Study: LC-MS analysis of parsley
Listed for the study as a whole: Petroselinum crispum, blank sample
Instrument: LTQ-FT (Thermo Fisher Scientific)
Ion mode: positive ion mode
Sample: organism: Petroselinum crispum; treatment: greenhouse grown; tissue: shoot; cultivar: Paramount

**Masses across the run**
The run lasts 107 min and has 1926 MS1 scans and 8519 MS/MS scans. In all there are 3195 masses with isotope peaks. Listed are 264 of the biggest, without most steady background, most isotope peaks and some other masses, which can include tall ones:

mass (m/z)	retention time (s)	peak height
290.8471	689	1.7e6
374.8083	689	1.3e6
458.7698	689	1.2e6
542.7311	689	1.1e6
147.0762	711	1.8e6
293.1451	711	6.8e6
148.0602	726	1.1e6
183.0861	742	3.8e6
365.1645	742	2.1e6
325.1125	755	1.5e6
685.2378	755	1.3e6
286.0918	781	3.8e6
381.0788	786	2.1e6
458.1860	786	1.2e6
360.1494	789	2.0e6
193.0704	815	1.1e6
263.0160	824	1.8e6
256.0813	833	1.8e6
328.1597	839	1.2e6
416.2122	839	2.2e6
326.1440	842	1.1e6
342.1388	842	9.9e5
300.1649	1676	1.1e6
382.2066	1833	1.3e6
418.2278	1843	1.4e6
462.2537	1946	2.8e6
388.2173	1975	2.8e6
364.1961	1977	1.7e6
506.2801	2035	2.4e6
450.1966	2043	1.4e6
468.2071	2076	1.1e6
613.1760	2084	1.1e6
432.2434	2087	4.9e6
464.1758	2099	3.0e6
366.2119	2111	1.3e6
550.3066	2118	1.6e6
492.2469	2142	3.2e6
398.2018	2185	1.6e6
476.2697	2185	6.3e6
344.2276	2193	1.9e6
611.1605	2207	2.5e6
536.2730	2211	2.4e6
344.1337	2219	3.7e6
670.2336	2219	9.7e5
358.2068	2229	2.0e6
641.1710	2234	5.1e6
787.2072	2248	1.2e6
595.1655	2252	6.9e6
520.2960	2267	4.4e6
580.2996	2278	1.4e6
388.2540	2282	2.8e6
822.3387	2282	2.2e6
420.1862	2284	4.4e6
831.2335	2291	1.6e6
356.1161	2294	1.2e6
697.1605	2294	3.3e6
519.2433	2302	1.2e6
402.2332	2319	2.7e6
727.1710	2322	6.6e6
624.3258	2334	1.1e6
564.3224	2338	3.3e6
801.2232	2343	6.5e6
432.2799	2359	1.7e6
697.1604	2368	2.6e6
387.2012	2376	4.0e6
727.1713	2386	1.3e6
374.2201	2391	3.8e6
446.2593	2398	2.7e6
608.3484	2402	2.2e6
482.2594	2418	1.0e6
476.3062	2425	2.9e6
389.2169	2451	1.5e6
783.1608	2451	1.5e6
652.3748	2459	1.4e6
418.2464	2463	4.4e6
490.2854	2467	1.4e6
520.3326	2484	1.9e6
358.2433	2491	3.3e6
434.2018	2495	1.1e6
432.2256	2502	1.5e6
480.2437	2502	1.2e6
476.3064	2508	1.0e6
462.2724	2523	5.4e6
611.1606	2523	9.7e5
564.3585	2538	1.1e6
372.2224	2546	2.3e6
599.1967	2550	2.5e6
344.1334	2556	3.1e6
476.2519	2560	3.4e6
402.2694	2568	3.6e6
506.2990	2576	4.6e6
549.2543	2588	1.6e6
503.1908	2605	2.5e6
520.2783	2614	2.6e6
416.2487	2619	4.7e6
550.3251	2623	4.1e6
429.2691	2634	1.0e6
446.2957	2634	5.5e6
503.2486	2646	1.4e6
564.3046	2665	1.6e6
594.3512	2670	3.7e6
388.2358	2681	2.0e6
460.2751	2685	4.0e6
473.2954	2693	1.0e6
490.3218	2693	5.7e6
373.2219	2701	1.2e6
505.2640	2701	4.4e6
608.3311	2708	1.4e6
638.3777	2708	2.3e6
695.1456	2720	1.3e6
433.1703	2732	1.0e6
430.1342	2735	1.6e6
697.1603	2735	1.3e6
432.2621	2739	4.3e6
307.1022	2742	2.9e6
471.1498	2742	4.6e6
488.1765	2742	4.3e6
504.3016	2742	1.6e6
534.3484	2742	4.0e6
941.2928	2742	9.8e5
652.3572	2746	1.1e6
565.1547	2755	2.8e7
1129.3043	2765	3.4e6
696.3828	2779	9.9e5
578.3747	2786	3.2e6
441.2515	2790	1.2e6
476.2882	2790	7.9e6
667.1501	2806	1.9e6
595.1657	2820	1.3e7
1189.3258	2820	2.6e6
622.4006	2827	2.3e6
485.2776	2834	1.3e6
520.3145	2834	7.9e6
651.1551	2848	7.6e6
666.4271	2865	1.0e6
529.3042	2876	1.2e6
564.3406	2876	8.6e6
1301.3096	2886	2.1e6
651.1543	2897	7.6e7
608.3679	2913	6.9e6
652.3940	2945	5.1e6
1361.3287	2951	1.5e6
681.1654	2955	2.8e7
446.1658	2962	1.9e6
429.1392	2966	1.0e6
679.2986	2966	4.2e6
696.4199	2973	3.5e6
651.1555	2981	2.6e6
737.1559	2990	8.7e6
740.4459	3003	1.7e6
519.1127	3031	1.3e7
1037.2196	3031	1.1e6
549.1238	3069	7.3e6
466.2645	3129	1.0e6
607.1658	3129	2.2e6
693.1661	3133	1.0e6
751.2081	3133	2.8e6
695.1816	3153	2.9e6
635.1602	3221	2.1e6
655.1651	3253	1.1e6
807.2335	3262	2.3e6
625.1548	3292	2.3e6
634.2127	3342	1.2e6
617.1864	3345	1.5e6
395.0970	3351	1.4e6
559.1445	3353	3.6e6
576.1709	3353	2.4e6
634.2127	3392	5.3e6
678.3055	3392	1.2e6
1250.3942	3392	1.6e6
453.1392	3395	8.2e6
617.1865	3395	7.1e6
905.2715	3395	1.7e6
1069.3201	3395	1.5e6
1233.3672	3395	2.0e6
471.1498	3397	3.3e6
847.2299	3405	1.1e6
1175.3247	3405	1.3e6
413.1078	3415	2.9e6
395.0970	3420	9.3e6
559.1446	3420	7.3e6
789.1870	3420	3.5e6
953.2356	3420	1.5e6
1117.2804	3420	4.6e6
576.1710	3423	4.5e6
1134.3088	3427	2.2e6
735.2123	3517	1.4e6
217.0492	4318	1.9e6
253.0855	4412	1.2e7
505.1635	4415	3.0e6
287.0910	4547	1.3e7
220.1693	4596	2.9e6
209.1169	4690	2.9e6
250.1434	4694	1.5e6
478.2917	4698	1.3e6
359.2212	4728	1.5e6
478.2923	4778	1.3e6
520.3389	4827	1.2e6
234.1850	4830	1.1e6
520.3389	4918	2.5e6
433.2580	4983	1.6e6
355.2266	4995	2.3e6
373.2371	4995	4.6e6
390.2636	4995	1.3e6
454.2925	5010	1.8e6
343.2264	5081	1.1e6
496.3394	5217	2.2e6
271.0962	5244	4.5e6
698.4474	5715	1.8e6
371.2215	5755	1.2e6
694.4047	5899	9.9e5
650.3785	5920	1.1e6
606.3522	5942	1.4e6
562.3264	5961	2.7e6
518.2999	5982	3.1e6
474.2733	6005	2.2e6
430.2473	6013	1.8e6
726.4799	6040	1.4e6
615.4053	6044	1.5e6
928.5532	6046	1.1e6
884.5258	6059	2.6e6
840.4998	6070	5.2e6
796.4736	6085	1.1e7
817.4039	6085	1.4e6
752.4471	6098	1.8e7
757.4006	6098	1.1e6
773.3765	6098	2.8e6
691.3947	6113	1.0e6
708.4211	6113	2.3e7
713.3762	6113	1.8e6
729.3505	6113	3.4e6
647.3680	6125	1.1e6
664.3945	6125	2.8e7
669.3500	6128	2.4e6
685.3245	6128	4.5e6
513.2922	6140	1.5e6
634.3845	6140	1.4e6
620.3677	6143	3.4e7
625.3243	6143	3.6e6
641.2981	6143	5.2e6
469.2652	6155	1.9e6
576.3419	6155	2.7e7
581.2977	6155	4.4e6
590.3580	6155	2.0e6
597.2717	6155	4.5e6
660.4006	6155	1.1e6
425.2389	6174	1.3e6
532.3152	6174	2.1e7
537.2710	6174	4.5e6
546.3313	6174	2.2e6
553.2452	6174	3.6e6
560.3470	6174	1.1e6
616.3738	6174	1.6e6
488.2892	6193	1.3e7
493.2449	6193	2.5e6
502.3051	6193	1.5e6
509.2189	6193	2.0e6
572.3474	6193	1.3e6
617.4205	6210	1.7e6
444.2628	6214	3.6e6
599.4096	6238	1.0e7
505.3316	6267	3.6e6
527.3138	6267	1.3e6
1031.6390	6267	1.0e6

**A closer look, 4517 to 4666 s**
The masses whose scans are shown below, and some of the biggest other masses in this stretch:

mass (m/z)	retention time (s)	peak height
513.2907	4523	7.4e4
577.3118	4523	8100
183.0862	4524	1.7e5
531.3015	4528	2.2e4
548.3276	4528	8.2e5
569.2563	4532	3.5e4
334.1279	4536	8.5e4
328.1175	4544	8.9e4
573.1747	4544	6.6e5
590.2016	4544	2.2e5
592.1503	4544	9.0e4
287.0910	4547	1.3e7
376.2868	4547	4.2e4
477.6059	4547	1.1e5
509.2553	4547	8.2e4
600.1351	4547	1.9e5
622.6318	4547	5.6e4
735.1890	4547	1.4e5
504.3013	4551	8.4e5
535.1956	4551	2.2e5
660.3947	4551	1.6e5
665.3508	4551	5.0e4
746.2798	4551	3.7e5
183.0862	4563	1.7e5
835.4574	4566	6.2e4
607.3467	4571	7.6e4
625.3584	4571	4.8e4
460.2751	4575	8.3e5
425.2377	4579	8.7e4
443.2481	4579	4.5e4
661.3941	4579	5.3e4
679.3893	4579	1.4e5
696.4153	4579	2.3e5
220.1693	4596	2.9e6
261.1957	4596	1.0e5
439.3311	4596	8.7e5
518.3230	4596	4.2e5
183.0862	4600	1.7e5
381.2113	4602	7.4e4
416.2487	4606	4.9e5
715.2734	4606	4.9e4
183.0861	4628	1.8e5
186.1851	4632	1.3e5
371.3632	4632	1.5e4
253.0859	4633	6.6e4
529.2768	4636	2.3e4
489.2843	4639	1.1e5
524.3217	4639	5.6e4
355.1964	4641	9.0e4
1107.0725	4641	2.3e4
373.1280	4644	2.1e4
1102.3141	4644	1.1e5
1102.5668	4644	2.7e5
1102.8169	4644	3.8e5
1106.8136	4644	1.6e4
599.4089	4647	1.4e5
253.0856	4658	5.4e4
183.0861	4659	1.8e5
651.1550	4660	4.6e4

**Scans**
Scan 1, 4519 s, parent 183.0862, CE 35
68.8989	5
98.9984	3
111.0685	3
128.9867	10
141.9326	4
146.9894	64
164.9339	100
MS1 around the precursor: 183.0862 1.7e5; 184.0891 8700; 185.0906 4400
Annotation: Tentative composition C6H15O6+. A better scan would help confirm this. Some main peaks are unassigned, so the spectrum may be mixed.

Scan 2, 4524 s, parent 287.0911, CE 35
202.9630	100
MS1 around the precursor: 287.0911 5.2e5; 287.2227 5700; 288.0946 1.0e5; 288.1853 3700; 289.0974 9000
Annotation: Tentative composition C16H15O5+. A better scan would help confirm this. Some main peaks are unassigned, so the spectrum may be mixed.

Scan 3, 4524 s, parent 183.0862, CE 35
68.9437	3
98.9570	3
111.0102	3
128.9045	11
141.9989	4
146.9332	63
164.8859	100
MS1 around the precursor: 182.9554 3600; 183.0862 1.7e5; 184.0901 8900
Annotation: Tentative composition C6H15O6+. A better scan would help confirm this. Some main peaks are unassigned, so the spectrum may be mixed.

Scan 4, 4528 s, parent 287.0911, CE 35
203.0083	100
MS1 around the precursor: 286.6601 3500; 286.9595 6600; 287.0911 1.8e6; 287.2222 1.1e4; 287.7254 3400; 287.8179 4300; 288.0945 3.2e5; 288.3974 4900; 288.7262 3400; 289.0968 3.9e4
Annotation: Tentative composition C16H15O5+. A better scan would help confirm this. Some main peaks are unassigned, so the spectrum may be mixed.

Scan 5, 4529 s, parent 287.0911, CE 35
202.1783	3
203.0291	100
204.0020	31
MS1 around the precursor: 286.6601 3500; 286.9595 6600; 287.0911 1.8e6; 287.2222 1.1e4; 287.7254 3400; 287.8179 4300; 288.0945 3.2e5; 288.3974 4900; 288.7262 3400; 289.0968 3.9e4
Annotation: Tentative composition C16H15O5+. A better scan would help confirm this. Some main peaks are unassigned, so the spectrum may be mixed.

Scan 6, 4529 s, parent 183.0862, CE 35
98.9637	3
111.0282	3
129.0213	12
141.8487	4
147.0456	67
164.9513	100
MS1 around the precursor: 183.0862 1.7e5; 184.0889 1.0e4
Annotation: Tentative composition C6H15O6+. Some main peaks are unassigned, so the spectrum may be mixed.

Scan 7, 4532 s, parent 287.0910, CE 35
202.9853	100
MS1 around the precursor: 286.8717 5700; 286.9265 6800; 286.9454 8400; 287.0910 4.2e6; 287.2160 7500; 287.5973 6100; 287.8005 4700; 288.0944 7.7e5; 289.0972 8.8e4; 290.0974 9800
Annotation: Tentative composition C16H15O5+. A better scan would help confirm this. Some main peaks are unassigned, so the spectrum may be mixed.

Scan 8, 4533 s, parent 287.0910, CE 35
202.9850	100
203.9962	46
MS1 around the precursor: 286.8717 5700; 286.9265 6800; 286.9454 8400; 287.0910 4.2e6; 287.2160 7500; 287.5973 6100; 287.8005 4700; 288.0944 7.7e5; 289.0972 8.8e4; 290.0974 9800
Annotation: Tentative composition C16H15O5+. A better scan would help confirm this. Some main peaks are unassigned, so the spectrum may be mixed.

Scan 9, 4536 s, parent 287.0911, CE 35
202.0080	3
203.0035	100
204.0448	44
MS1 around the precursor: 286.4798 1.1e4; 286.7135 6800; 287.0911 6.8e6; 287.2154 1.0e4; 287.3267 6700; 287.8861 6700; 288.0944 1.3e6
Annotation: Tentative composition C16H15O5+. A better scan would help confirm this. Some main peaks are unassigned, so the spectrum may be mixed.

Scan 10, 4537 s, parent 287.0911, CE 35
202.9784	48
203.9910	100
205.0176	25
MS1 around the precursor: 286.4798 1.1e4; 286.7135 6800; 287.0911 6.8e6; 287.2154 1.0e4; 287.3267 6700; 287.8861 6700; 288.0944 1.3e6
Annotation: Tentative composition C16H15O5+. A better scan would help confirm this. Some main peaks are unassigned, so the spectrum may be mixed.

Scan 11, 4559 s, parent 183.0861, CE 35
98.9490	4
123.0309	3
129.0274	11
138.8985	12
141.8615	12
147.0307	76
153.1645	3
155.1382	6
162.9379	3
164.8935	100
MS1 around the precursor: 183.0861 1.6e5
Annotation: Tentative composition C6H15O6+. A better scan would help confirm this. Some main peaks are unassigned, so the spectrum may be mixed.

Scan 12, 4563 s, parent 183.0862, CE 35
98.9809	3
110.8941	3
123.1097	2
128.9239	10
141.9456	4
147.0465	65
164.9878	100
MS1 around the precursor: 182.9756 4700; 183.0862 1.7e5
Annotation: Tentative composition C6H15O6+. A better scan would help confirm this. Some main peaks are unassigned, so the spectrum may be mixed.

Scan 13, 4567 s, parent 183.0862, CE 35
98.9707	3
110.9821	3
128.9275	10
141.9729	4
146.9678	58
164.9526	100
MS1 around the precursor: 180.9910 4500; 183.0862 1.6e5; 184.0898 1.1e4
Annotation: Tentative composition C6H15O6+. Some main peaks are unassigned, so the spectrum may be mixed.

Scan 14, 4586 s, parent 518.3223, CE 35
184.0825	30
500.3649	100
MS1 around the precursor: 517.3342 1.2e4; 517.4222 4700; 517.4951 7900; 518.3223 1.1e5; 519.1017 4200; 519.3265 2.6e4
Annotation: Tentative composition C26H49NO7P+. A better scan would help confirm this. Some main peaks are unassigned, so the spectrum may be mixed.

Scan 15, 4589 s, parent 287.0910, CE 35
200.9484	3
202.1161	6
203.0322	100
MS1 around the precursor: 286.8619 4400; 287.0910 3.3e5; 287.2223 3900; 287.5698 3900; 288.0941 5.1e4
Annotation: Tentative composition C16H15O5+. A better scan would help confirm this.

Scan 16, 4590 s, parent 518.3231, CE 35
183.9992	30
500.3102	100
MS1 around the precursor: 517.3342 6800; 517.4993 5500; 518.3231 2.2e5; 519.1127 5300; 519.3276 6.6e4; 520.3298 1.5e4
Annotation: Tentative composition C26H49NO7P+. A better scan would help confirm this.

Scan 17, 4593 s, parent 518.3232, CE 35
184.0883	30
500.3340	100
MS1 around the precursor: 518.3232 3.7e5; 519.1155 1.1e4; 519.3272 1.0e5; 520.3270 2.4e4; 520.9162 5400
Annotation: Tentative composition C26H49NO7P+. Some main peaks are unassigned, so the spectrum may be mixed.

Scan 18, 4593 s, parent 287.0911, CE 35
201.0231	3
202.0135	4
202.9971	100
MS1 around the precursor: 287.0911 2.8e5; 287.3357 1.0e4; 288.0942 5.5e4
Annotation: Tentative composition C16H15O5+. A better scan would help confirm this.
Structure candidates for C16H14O5 [M+H]+, most likely first: 0.16 Oxypeucedanin, CC1(C)OC1COc1c2ccoc2cc2oc(=O)ccc12 | 0.84 none of these

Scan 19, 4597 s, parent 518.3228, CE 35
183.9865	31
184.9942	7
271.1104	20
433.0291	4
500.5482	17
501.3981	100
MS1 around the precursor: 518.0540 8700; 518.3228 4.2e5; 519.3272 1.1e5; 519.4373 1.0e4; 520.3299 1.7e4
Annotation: Tentative composition C26H49NO7P+. A better scan would help confirm this. Some main peaks are unassigned, so the spectrum may be mixed.

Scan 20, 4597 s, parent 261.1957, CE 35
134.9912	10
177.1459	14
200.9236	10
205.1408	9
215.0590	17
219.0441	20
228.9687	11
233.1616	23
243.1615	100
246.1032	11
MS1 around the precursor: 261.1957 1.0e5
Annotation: Tentative composition C16H25N2O+.

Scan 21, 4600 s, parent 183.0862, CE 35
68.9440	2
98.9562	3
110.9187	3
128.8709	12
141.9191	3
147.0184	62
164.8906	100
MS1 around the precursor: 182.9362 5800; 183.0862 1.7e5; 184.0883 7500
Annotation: Tentative composition C6H15O6+. Some main peaks are unassigned, so the spectrum may be mixed.

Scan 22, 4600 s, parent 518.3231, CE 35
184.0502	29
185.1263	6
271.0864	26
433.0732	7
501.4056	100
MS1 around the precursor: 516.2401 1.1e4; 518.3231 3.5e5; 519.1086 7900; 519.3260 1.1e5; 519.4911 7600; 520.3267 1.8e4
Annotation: Tentative composition C26H49NO7P+. A better scan would help confirm this. Some main peaks are unassigned, so the spectrum may be mixed.

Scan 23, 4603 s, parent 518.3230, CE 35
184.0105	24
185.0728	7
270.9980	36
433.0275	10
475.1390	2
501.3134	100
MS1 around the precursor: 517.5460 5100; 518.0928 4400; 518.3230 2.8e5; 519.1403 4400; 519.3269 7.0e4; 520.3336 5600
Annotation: Tentative composition C26H49NO7P+. A better scan would help confirm this. Some main peaks are unassigned, so the spectrum may be mixed.

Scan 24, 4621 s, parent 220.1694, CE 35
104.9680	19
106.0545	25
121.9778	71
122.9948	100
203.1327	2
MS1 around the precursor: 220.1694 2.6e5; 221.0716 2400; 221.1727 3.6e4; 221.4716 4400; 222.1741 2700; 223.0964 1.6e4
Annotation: Tentative composition C14H22NO+. Some main peaks are unassigned, so the spectrum may be mixed.

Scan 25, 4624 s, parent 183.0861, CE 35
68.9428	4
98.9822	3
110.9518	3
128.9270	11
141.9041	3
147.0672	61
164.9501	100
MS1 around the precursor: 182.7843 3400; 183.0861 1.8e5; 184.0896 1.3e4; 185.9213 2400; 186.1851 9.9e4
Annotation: Tentative composition C6H15O6+. Some main peaks are unassigned, so the spectrum may be mixed.

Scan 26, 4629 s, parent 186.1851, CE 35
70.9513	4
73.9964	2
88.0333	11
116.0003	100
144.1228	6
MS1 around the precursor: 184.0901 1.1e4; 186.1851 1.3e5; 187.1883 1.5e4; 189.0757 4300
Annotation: Tentative composition C11H24NO+. Some main peaks are unassigned, so the spectrum may be mixed.

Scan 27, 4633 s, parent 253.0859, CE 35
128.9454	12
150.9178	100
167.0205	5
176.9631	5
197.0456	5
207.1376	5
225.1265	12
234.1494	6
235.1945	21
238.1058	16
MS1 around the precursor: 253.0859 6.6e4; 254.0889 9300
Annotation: Tentative composition C16H13O3+. A better scan would help confirm this. Some main peaks are unassigned, so the spectrum may be mixed.

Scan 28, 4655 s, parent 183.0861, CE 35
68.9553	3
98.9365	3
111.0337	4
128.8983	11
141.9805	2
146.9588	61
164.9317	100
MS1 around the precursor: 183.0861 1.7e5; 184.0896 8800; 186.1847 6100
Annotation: Tentative composition C6H15O6+. Some main peaks are unassigned, so the spectrum may be mixed.

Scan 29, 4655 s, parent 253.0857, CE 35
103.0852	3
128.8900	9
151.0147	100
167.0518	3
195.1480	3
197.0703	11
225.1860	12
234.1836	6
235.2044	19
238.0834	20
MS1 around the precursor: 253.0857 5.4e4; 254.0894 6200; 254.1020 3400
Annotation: Tentative composition C16H13O3+. A better scan would help confirm this. Some main peaks are unassigned, so the spectrum may be mixed.

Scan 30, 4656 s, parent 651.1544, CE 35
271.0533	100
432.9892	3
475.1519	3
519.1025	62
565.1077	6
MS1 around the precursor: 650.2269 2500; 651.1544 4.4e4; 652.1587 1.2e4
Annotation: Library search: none. Tentative formulas, best first: C23H32N4O16P+ 0.13.

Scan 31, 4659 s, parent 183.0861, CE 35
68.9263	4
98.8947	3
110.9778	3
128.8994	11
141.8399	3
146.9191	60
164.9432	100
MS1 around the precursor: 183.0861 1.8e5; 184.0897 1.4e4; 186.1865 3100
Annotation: Tentative composition C6H15O6+. A better scan would help confirm this. Some main peaks are unassigned, so the spectrum may be mixed.

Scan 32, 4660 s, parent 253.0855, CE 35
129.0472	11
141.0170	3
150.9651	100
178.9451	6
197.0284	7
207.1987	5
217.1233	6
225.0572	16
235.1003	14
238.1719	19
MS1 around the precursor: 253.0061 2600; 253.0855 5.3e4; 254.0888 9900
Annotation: Tentative composition C16H13O3+. A better scan would help confirm this. Some main peaks are unassigned, so the spectrum may be mixed.

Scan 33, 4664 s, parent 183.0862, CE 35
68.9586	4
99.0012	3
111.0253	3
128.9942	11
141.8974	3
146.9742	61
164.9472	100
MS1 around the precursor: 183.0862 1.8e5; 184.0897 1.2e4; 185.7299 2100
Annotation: Tentative composition C6H15O6+. A better scan would help confirm this. Some main peaks are unassigned, so the spectrum may be mixed.

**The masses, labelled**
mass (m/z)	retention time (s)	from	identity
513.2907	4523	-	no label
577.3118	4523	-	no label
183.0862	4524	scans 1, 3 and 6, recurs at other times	tentatively C6H15O6+ (the spectrum may be mixed) (perhaps background, or a peak's tail)
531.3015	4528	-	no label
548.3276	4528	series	probably a PEG-type polymer or detergent, in a series 44.026 Da apart in neutral mass
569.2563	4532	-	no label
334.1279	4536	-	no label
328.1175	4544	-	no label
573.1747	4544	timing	probably [2M+H]+ of the molecule that gives 287.0910 (tentatively C16H14O5)
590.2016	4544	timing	probably [2M+NH4]+ of the molecule that gives 287.0910 (tentatively C16H14O5)
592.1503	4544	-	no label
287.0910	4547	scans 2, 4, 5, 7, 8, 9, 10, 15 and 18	tentatively C16H15O5+ (the spectrum may be mixed), which with 573.1747 and 590.2016 fits [M+H]+ of C16H14O5
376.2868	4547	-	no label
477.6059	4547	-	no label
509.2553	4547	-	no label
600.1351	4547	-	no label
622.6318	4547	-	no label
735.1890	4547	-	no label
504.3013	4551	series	probably a PEG-type polymer or detergent, in a series 44.026 Da apart in neutral mass
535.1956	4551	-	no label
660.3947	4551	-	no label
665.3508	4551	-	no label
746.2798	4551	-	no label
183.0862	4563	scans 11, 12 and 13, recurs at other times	tentatively C6H15O6+ (the spectrum may be mixed) (perhaps background, or a peak's tail)
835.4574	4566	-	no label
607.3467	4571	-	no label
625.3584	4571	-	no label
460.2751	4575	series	probably a PEG-type polymer or detergent, in a series 44.026 Da apart in neutral mass
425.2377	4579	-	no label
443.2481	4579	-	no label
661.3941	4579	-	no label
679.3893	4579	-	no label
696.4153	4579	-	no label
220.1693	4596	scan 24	tentatively C14H22NO+ (the spectrum may be mixed)
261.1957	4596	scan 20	tentatively C16H25N2O+
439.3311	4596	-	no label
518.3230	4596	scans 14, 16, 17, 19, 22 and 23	tentatively C26H49NO7P+ (the spectrum may be mixed)
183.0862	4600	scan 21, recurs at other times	tentatively C6H15O6+ (the spectrum may be mixed) (perhaps background, or a peak's tail)
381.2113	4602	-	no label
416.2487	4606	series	probably a PEG-type polymer or detergent, in a series 44.026 Da apart in neutral mass
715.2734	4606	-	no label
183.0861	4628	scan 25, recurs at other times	tentatively C6H15O6+ (the spectrum may be mixed) (perhaps background, or a peak's tail)
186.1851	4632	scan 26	tentatively C11H24NO+ (the spectrum may be mixed)
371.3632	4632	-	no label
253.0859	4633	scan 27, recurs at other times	tentatively C16H13O3+ (the spectrum may be mixed) (perhaps background, or a peak's tail)
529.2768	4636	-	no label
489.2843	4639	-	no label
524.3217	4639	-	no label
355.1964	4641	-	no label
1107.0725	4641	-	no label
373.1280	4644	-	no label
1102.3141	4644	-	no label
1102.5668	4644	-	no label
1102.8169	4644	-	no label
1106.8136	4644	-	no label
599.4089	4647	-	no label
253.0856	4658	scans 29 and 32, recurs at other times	tentatively C16H13O3+ (the spectrum may be mixed) (perhaps background, or a peak's tail)
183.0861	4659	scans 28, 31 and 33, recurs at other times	tentatively C6H15O6+ (the spectrum may be mixed) (perhaps background, or a peak's tail)
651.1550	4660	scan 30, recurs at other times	no label (perhaps background, or a peak's tail)

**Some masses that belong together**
- At 4547 s, 3 masses probably come from one molecule, C16H14O5: 287.0910 [M+H]+, 573.1747 [2M+H]+ and 590.2016 [2M+NH4]+.